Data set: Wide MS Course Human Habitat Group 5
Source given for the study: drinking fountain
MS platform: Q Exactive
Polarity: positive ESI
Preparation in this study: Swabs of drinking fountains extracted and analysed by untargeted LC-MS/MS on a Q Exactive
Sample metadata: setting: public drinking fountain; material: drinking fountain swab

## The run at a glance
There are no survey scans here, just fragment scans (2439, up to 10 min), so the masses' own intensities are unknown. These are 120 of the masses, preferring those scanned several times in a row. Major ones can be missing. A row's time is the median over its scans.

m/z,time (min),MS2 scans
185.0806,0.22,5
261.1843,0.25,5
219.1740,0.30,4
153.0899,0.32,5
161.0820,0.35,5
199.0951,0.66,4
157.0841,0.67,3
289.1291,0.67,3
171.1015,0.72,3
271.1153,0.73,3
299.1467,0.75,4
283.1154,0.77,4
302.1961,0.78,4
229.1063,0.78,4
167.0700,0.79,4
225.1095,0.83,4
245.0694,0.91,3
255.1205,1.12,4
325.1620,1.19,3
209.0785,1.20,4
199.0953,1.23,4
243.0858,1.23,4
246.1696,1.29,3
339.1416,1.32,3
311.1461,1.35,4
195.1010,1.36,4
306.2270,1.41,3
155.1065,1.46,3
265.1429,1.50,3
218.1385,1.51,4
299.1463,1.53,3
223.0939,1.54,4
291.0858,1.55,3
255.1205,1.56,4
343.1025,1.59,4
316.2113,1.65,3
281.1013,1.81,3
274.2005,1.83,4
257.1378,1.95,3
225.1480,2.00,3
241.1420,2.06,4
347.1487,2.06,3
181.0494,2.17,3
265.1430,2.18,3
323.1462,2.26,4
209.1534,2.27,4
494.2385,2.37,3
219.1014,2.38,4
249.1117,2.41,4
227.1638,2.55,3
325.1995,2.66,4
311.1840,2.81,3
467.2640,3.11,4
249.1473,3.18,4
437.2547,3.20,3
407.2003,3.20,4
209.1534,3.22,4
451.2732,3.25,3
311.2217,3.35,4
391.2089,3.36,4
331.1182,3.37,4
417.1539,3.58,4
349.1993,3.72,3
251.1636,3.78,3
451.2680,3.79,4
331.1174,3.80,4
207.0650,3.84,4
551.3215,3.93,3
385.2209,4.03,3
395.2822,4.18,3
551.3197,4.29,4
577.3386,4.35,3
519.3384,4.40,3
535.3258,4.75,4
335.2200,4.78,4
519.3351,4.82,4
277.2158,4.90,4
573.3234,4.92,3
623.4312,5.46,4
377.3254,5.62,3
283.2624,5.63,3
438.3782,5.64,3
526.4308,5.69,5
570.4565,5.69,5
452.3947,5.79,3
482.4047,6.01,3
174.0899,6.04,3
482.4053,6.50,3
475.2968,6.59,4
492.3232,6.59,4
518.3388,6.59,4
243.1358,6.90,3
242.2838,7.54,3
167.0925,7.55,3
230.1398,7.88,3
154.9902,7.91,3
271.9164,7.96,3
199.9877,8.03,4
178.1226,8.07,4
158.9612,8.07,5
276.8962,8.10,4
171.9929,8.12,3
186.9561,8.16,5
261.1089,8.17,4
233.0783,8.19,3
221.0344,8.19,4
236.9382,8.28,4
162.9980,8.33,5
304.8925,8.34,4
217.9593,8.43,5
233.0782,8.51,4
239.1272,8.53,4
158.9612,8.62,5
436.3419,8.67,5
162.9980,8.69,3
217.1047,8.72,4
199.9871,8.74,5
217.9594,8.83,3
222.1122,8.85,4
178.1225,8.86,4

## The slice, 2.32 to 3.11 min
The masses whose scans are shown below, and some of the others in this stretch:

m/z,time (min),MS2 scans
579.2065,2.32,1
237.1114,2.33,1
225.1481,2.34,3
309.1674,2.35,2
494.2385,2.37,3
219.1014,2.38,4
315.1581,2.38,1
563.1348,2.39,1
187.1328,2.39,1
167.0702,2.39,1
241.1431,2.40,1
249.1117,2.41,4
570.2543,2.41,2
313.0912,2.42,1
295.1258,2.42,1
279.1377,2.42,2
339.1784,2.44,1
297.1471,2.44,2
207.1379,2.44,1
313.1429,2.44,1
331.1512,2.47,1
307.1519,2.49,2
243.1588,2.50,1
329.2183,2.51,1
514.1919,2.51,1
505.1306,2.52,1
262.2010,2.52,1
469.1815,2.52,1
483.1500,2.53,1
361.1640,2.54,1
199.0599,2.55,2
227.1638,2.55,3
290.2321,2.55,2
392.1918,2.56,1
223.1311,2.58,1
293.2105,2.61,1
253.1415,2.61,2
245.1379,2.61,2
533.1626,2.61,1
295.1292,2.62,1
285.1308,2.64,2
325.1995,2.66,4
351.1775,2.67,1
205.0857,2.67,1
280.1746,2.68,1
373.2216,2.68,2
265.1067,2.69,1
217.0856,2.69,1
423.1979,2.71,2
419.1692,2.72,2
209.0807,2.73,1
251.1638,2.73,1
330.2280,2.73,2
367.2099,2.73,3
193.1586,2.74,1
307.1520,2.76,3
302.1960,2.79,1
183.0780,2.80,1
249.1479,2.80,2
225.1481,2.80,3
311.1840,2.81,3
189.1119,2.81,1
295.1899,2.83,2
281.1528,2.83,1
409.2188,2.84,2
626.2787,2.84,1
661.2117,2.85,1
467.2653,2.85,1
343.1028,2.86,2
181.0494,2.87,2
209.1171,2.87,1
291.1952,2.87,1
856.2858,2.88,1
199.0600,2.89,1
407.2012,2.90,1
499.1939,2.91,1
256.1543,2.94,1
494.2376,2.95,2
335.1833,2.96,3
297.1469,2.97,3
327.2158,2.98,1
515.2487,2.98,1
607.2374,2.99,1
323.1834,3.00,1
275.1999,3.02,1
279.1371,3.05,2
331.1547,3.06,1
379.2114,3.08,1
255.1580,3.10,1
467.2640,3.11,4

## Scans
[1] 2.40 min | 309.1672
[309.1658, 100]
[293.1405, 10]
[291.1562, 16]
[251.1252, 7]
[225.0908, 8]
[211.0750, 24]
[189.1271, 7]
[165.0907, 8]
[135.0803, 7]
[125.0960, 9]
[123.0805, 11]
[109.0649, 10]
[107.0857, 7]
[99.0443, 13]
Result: Neutral losses: H2O to 291.1562. Tentative composition C15H26NaO5+. Possibly formed in the source. Confidence 0.83.

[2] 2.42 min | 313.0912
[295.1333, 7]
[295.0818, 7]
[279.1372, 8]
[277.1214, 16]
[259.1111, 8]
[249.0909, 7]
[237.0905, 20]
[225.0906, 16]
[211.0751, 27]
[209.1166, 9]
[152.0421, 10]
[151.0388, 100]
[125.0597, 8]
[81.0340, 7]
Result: Neutral losses: C6H10O5 to 151.0388. Fragments: 295.0818 C14H15O7+, 151.0388 C8H7O3+, 125.0597 C7H9O2+, 81.0340 C5H5O+. Tentative composition C14H17O8+. Confidence 0.88.

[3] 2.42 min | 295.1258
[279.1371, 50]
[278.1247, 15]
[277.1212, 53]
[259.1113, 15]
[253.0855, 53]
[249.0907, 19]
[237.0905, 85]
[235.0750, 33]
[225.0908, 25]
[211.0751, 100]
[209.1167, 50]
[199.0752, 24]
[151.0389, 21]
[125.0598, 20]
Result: By mass alone: 125.0598 C7H9O2+.

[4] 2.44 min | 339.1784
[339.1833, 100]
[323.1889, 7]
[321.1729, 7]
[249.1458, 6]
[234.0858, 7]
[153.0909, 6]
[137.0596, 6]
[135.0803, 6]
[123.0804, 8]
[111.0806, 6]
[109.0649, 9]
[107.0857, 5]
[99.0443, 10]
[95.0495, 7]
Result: By mass alone: 111.0806 C7H11O+, 109.0649 C7H9O+, 107.0857 C8H11+, 99.0443 C5H7O2+, 95.0495 C6H7O+. Formula candidates: C18H27O6+, score 0.08.

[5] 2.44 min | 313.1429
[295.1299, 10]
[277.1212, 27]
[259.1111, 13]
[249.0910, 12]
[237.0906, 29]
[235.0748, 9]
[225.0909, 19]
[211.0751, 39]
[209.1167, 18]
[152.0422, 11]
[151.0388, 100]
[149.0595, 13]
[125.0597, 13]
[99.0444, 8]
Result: Fragment formulas: 237.0906 C16H13O2+, 211.0751 C14H11O2+, 151.0388 C8H7O3+. The ion is C19H21O4+. Confidence 0.98.

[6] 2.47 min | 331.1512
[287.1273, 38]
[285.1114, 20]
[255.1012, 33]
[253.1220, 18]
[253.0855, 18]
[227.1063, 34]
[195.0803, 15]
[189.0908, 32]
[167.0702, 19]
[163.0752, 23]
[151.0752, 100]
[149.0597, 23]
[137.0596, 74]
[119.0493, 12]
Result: Formula candidates: C17H24NaO5+, score 0.08.

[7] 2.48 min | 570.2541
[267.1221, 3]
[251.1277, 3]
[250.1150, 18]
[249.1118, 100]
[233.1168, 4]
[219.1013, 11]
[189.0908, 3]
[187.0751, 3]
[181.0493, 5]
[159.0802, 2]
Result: Assigned ions: 249.1118 C14H17O4+, 219.1013 C13H15O3+, 181.0493 C9H9O4+. C27H40NO12+; most likely C27H36O12 as [M+NH4]+. No structure assigned. Confidence 1.00. Likely class: Lignan glycosides.

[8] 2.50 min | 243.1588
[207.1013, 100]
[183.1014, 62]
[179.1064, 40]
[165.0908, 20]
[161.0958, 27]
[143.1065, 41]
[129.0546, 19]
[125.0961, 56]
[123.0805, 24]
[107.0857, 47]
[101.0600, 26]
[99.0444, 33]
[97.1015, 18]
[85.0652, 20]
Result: Neutral losses: C6H10O4 to 97.1015. Assigned product ions: 183.1014 C10H15O3+, 143.1065 C8H15O2+, 107.0857 C8H11+. C13H23O4+; most likely C13H22O4 as [M+H]+. No structure assigned. Confidence 0.90.

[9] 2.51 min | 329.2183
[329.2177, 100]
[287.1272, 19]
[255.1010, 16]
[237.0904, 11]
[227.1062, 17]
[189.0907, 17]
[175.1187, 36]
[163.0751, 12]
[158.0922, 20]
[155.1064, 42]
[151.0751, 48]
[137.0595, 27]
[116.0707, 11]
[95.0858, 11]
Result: Tentative composition C15H29N4O4+. This spectrum alone may not be enough to confirm it. Confidence 0.56.

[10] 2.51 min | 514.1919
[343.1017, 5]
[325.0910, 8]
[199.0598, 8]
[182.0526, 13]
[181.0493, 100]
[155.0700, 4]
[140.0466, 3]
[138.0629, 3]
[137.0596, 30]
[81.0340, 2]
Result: Assigned product ions: 199.0598 C9H11O5+, 181.0493 C9H9O4+, 137.0596 C8H9O2+. [M+NH4]+ of C23H28O12; a weak lead is COc1cc(CO)ccc1OC1OC(COC(=O)c2cc(OC)c(O)c(OC)c2)C(O)C(O)C1O or something close to it. Confidence 0.58. Likely class: Tannins.

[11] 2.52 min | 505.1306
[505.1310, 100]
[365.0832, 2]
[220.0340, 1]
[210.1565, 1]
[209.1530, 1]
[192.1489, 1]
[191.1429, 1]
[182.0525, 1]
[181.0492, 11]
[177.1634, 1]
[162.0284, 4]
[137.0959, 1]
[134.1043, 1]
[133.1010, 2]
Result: [M+Na]+ of C22H26O12; a weak lead is 4-Hydroxy-2-methoxyphenol 1-O-(6-O-syringoyl)glucoside, COc1cc(O)ccc1OC1OC(COC(=O)c2cc(OC)c(O)c(OC)c2)C(O)C(O)C1O or something close to it. Confidence 0.52. Likely class: Tannins.
Chance of each structure for C22H26O12 [M+Na]+: 4-Hydroxy-2-methoxyphenol 1-O-(6-O-syringoyl)glucoside, COc1cc(O)ccc1OC1OC(COC(=O)c2cc(OC)c(O)c(OC)c2)C(O)C(O)C1O, p=0.27; COc1cc(OC2OC(COC(=O)c3cc(OC)c(O)c(OC)c3)C(O)C(O)C2O)ccc1O, p=0.13; something else, p=0.60

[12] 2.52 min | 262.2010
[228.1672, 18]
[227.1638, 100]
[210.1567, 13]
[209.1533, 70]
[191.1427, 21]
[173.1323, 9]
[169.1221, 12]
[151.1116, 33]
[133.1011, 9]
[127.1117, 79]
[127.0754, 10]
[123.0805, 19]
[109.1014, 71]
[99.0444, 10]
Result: Peaks explained: 227.1638 C13H23O3+, 209.1533 C13H21O2+, 127.1117 C8H15O+, 109.1014 C8H13+. C13H28NO4+; most likely C13H24O4 as [M+NH4]+. No structure assigned. Confidence 0.99.
Chance of each structure for C13H24O4 [M+NH4]+: CC(=O)CCC(O)C1(C)CCC(C(C)(C)O)O1, p=0.11; something else, p=0.89

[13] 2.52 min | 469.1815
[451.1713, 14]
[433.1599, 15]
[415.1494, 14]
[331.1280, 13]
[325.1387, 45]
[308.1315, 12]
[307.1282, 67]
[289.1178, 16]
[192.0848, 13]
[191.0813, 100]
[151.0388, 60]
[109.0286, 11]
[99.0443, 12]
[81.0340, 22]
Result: Neutral losses: 2 H2O to 433.1599, 3 H2O to 415.1494, C6H10O5 to 307.1282. Formula candidates: C22H33N2O5S2+, score 0.55. If right, neutral C22H32N2O5S2, [M+H]+. Assuming C22H33N2O5S2+: assigned ions: 307.1282 C15H19N2O5+, 191.0813 C10H11N2O2+.

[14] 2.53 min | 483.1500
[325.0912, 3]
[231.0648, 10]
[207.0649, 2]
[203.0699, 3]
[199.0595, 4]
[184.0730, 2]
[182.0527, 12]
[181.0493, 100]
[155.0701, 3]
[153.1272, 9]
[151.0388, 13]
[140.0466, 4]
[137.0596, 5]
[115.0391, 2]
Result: Comes out with scan 11, and the two masses fit one molecule, C22H26O12, as [M+Na]+ there and [M+H]+ here. Without that clue: Assigned product ions: 231.0648 C13H11O4+, 181.0493 C9H9O4+, 151.0388 C8H7O3+. [M+H]+ of C22H26O12; a weak lead is COc1cc(OC2OC(COC(=O)c3cc(OC)c(O)c(OC)c3)C(O)C(O)C2O)ccc1O or something close to it. Confidence 0.51. Likely class: Tannins.
Chance of each structure for C22H26O12 [M+H]+: COc1cc(OC2OC(COC(=O)c3cc(OC)c(O)c(OC)c3)C(O)C(O)C2O)ccc1O, p=0.16; 4-Hydroxy-2-methoxyphenol 1-O-(6-O-syringoyl)glucoside, COc1cc(O)ccc1OC1OC(COC(=O)c2cc(OC)c(O)c(OC)c2)C(O)C(O)C1O, p=0.04; something else, p=0.80

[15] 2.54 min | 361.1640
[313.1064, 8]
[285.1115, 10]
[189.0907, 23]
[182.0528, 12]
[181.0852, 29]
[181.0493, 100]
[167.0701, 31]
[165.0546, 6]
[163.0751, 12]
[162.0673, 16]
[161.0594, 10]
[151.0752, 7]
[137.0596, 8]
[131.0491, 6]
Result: Peaks explained: 181.0493 C9H9O4+, 167.0701 C9H11O3+. C20H25O6+; most likely C20H24O6 as [M+H]+. No structure assigned. Confidence 0.73.

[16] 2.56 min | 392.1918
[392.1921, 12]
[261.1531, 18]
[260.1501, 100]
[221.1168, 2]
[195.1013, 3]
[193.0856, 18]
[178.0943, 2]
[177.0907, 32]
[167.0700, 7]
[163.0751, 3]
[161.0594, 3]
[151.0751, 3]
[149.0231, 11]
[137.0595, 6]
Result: Reads as magnesium adduct ion (MgC16H33N2O5Cl+). Confidence 0.54.

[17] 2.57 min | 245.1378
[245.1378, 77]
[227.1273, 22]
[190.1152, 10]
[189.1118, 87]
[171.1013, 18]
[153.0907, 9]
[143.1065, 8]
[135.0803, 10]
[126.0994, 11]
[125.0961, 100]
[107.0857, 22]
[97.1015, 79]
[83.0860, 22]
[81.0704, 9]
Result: Fragment formulas: 189.1118 C9H17O4+, 97.1015 C7H13+. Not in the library, but it fragments like Azelaic acid (O=C(O)CCCCCCCC(=O)O) offset by +56.0262 = +C3H4O. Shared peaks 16, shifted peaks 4. So [M+H]+ of C12H20O5. The formula is firmer than the structure.

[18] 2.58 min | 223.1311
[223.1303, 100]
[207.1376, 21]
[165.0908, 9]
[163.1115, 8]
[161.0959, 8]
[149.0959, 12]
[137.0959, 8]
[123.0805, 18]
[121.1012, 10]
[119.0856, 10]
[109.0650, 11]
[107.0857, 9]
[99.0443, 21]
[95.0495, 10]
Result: Neutral losses: C2H4O2 to 163.1115. Tentative composition C11H20NaO3+. Possibly formed in the source. Confidence 0.65.

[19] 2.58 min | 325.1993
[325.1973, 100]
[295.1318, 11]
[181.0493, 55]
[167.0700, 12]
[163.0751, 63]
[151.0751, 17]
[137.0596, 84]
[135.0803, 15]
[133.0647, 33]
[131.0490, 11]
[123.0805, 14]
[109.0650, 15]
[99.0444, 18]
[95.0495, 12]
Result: By mass alone: 109.0650 C7H9O+, 99.0444 C5H7O2+, 95.0495 C6H7O+. Formula candidates: C18H29O5+, score 0.44.

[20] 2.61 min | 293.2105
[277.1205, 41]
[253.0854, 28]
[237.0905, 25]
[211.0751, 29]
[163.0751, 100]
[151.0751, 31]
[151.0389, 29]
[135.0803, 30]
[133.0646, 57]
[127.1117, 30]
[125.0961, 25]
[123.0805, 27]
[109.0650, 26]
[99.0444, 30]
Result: The ion is C18H29O3+. A better scan would help confirm this. Confidence 0.96.

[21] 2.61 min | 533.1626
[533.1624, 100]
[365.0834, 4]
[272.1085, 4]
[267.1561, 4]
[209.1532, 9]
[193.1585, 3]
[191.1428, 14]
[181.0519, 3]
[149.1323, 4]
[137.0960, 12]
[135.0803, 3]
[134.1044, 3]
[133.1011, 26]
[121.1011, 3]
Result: Fragments: 365.0834 C15H18NaO9+, 267.1561 C13H24NaO4+, 209.1532 C13H21O2+, 191.1428 C13H19O+, 149.1323 C11H17+, 137.0960 C9H13O+. C24H30NaO12+; most likely C24H30O12 as [M+Na]+. No structure assigned. Confidence 0.95. Likely class: Tannins.

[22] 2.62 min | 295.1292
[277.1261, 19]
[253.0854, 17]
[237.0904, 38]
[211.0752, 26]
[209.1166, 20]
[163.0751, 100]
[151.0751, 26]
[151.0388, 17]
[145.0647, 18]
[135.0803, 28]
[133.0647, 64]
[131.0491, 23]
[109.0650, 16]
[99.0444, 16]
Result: By mass alone: 109.0650 C7H9O+, 99.0444 C5H7O2+.

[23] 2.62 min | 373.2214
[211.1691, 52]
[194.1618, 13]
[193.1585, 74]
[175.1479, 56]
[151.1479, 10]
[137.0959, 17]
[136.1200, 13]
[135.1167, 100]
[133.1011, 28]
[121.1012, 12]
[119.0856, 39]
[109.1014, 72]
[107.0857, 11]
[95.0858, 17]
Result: Neutral losses: C6H10O5 to 211.1691, C6H12O6 to 193.1585. Peaks explained: 193.1585 C13H21O+, 175.1479 C13H19+, 135.1167 C10H15+, 109.1014 C8H13+. C19H33O7+; most likely C19H32O7 as [M+H]+. No structure assigned. Confidence 0.98. Likely class: Fatty Acyls.
Chance of each structure for C19H32O7 [M+H]+: CC1=CC(=O)CC(C)(C)C1CCC(C)OC1OC(CO)C(O)C(O)C1O, p=0.12; something else, p=0.88

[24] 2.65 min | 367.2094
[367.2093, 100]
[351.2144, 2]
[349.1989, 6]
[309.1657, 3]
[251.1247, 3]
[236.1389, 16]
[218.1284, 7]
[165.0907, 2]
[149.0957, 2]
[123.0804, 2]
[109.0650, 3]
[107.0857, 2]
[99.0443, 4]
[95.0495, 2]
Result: Neutral losses: H2O to 349.1989. Fragment formulas: 349.1989 C18H30NaO5+, 251.1247 C12H20NaO4+, 99.0443 C5H7O2+. [M+Na]+ of C18H32O6; a weak lead is delta14-9-PhytoF, CCC(O)C=CC(O)C1CC(O)C(CCCCCCCC(=O)O)O1 or something close to it. Confidence 0.52.
Chance of each structure for C18H32O6 [M+Na]+: delta14-9-PhytoF, CCC(O)C=CC(O)C1CC(O)C(CCCCCCCC(=O)O)O1, p=0.13; delta10-13-PhytoF, CCC1OC(C(O)C=CC(O)CCCCCCCC(=O)O)CC1O, p=0.06; delta14-10-PhytoF, CCC(O)C=CC1OC(C(O)CCCCCCCC(=O)O)CC1O, p=0.06; FA 18:2+4O, CCC(O)C1CC(O)C(C=CC(O)CCCCCCCC(=O)O)O1, p=0.06; CCC(O)C1CC(O)C(CC=CCC(O)CCCCCC(=O)O)O1, p=0.05; something else, p=0.64

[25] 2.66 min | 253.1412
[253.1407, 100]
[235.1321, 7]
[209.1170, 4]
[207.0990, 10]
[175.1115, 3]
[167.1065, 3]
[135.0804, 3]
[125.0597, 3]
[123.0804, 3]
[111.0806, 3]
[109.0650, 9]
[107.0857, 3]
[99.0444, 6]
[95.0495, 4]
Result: Neutral losses: H2O to 235.1321, C2H6O to 207.0990. Tentative composition C12H22NaO4+. This spectrum alone may not be enough to confirm it. Confidence 0.66.

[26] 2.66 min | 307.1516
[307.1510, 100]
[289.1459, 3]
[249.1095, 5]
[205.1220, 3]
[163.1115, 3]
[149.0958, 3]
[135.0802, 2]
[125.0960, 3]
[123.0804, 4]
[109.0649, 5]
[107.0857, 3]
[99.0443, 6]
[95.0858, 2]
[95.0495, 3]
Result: Fragments: 249.1095 C12H18NaO4+, 205.1220 C13H17O2+, 109.0649 C7H9O+, 107.0857 C8H11+, 99.0443 C5H7O2+, 95.0495 C6H7O+. C15H24NaO5+; most likely C15H24O5 as [M+Na]+. No structure assigned. Confidence 0.81.

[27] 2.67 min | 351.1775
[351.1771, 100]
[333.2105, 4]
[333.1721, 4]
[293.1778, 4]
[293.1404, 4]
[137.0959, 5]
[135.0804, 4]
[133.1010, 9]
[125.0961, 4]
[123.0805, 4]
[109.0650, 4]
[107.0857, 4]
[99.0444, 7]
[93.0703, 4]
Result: C17H28NaO6+; most likely C17H28O6 as [M+Na]+. No structure assigned. A better scan would help confirm this. Confidence 0.83.

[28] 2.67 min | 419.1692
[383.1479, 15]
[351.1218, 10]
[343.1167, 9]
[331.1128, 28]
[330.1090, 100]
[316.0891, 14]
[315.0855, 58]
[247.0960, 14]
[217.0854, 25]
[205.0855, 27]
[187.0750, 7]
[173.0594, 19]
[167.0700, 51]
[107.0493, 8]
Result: Neutral losses: 2 H2O to 383.1479. Fragment formulas: 315.0855 C17H15O6+, 167.0700 C9H11O3+. Likely syringaresinol, COc1cc(C2OCC3C(c4cc(OC)c(O)c(OC)c4)OCC23)cc(OC)c1O or a close isomer (C22H26O8, [M+H]+). Confidence 0.80.
Chance of each structure for C22H26O8 [M+H]+: syringaresinol, COc1cc(C2OCC3C(c4cc(OC)c(O)c(OC)c4)OCC23)cc(OC)c1O, p=0.45; something else, p=0.55

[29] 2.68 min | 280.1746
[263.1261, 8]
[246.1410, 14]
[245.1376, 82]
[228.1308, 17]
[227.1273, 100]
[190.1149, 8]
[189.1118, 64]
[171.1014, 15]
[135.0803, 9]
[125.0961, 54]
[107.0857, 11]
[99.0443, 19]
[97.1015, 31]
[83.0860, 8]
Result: Fragment formulas: 245.1376 C12H21O5+, 227.1273 C12H19O4+, 189.1118 C9H17O4+. C12H26NO6+; most likely C12H22O6 as [M+NH4]+. No structure assigned. Confidence 0.97.

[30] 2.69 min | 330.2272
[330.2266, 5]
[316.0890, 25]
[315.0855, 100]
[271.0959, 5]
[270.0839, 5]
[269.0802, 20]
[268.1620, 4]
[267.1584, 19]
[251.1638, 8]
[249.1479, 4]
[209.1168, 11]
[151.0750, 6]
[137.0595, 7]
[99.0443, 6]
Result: Tentative composition C17H32NO5+. A better scan would help confirm this. Much of the strong signal is not assigned to this ion.

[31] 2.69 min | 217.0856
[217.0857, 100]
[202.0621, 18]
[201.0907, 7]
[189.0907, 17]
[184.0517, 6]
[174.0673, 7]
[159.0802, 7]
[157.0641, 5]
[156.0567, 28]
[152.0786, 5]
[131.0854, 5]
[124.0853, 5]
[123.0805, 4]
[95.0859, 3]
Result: Fragment formulas: 189.0907 C12H13O2+, 159.0802 C11H11O+, 157.0641 C11H9O+, 131.0854 C10H11+. The ion is C13H13O3+. Confidence 1.00.

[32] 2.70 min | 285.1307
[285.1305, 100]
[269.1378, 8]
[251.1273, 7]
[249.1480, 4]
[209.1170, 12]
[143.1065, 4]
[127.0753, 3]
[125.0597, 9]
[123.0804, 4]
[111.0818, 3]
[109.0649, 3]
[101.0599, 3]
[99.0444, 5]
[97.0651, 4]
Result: Elutes with scan 29, and the two masses fit one molecule, C12H22O6, as [M+NH4]+ there and [M+Na]+ here. The ion is then C12H22NaO6+.

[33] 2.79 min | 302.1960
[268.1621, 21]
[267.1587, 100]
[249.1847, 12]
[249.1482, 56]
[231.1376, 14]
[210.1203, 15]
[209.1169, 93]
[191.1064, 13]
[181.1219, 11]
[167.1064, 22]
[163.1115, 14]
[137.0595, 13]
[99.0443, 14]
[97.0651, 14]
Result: Elutes with scan 26, and together they fit one molecule, C15H24O5, as [M+Na]+ there and [M+NH4]+ here. The ion is then C15H28NO5+.

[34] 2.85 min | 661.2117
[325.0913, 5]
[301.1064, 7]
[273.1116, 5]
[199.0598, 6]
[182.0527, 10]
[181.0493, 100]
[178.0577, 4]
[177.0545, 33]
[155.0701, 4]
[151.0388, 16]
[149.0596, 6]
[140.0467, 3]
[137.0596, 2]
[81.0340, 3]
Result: Fragments: 301.1064 C17H17O5+, 199.0598 C9H11O5+, 181.0493 C9H9O4+, 177.0545 C10H9O3+, 151.0388 C8H7O3+, 149.0596 C9H9O2+. The ion is C32H37O15+. Confidence 0.98.

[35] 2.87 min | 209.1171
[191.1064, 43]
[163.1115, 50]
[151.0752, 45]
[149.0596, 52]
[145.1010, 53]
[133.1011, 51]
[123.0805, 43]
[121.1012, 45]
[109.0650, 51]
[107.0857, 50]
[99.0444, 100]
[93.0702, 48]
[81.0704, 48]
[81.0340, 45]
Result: Assigned ions: 149.0596 C9H9O2+, 145.1010 C11H13+, 99.0444 C5H7O2+. The ion is C12H17O3+. Confidence 1.00.

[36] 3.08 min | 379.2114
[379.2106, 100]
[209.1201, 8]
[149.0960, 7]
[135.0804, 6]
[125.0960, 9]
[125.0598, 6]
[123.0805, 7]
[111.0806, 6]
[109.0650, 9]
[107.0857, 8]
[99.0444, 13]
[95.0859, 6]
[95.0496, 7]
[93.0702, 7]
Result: Fragment formulas: 109.0650 C7H9O+, 107.0857 C8H11+, 99.0444 C5H7O2+, 95.0496 C6H7O+. C21H31O6+; most likely C21H30O6 as [M+H]+. No structure assigned. Confidence 0.75.

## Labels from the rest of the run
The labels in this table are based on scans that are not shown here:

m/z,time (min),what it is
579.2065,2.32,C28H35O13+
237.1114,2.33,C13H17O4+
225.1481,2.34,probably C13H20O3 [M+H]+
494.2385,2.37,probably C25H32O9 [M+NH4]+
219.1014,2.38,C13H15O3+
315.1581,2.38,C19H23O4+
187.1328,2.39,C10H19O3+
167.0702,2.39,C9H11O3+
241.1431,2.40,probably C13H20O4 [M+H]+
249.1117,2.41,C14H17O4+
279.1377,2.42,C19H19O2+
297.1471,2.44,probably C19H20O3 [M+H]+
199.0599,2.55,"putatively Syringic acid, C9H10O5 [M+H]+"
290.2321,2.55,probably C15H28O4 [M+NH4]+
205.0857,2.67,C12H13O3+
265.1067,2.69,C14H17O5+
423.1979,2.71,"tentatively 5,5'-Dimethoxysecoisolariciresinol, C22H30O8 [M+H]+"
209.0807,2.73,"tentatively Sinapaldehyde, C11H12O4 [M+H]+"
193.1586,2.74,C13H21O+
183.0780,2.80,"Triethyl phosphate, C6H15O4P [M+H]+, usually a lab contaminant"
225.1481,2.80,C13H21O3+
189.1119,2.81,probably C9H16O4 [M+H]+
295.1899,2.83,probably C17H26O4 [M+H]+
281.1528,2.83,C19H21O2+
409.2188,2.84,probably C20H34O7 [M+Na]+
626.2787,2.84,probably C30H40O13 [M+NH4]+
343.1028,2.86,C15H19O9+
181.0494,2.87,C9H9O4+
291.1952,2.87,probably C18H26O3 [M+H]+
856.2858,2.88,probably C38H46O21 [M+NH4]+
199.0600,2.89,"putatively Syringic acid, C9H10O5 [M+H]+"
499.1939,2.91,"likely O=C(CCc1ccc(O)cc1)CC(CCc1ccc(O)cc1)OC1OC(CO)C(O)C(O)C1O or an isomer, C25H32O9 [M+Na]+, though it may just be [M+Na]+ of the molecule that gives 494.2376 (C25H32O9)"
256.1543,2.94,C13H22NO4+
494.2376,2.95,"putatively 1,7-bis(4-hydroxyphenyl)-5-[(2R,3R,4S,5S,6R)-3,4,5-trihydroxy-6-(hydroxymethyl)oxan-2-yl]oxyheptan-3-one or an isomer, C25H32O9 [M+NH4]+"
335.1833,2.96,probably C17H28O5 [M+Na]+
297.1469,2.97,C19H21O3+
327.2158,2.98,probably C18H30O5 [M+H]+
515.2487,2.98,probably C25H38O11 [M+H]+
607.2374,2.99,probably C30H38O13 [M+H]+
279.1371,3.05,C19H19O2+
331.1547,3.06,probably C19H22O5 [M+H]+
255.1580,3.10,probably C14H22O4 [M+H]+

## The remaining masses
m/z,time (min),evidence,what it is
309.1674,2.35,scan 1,tentatively C15H26NaO5+
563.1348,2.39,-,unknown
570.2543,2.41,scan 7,probably C27H36O12 [M+NH4]+
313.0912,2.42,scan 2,tentatively C14H17O8+
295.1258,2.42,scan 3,unknown
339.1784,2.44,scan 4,unknown
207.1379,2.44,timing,probably [M+H-2H2O]+ of the molecule that gives 243.1588 (C13H22O4)
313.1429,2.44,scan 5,C19H21O4+
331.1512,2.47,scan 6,unknown
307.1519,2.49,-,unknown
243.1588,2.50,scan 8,probably C13H22O4 [M+H]+
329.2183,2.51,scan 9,tentatively C15H29N4O4+
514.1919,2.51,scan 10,"tentatively COc1cc(CO)ccc1OC1OC(COC(=O)c2cc(OC)c(O)c(OC)c2)C(O)C(O)C1O or an isomer, C23H28O12 [M+NH4]+"
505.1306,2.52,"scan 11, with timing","tentatively 4-Hydroxy-2-methoxyphenol 1-O-(6-O-syringoyl)glucoside or an isomer, C22H26O12 [M+Na]+, though it may just be [M+Na]+ of the molecule that gives 483.1500 (C22H26O12)"
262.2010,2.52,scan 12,probably C13H24O4 [M+NH4]+
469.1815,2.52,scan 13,unknown
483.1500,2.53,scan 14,"tentatively COc1cc(OC2OC(COC(=O)c3cc(OC)c(O)c(OC)c3)C(O)C(O)C2O)ccc1O or an isomer, C22H26O12 [M+H]+"
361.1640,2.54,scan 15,probably C20H24O6 [M+H]+
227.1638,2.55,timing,probably [M+H-H2O]+ of the molecule that gives 262.2010 (C13H24O4)
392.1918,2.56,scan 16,probably a magnesium adduct ion
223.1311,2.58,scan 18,tentatively C11H20NaO3+
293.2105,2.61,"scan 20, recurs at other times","probably C18H29O3+ (perhaps background, or a peak's tail)"
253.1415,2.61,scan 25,tentatively C12H22NaO4+
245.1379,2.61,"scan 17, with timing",probably [M+H-H2O]+ of the molecule that gives 280.1746 (C12H22O6)
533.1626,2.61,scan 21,probably C24H30O12 [M+Na]+
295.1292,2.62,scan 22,unknown
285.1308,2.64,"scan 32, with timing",probably [M+Na]+ of the molecule that gives 280.1746 (C12H22O6)
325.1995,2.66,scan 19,unknown
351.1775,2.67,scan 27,probably C17H28O6 [M+Na]+
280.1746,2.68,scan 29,probably C12H22O6 [M+NH4]+
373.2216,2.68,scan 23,probably C19H32O7 [M+H]+
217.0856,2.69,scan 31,C13H13O3+
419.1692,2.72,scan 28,"likely syringaresinol or an isomer, C22H26O8 [M+H]+"
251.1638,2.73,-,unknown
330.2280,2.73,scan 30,tentatively C17H32NO5+ (the spectrum may be mixed)
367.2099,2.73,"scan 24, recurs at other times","tentatively delta14-9-PhytoF or an isomer, C18H32O6 [M+Na]+ (perhaps background, or a peak's tail)"
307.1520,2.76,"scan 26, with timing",probably [M+Na]+ of the molecule that gives 302.1960 (C15H24O5)
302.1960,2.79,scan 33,probably C15H24O5 [M+NH4]+
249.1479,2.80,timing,probably [M+H-2H2O]+ of the molecule that gives 302.1960 (C15H24O5)
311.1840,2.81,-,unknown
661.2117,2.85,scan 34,C32H37O15+
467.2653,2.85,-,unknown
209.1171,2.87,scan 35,C12H17O3+
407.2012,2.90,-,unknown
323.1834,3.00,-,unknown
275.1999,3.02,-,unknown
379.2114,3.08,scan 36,probably C21H30O6 [M+H]+
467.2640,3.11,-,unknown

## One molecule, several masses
- At 2.50 min, 2 masses probably come from one molecule, C13H22O4: 243.1588 [M+H]+ and 207.1379 [M+H-2H2O]+.
- At 2.52 min, 2 masses probably come from one molecule, C13H24O4: 262.2010 [M+NH4]+ and 227.1638 [M+H-H2O]+.
- At 2.68 min, 3 masses probably come from one molecule, C12H22O6: 280.1746 [M+NH4]+, 285.1308 [M+Na]+ and 245.1379 [M+H-H2O]+.
- At 2.79 min, 3 masses probably come from one molecule, C15H24O5: 302.1960 [M+NH4]+, 307.1520 [M+Na]+ and 249.1479 [M+H-2H2O]+.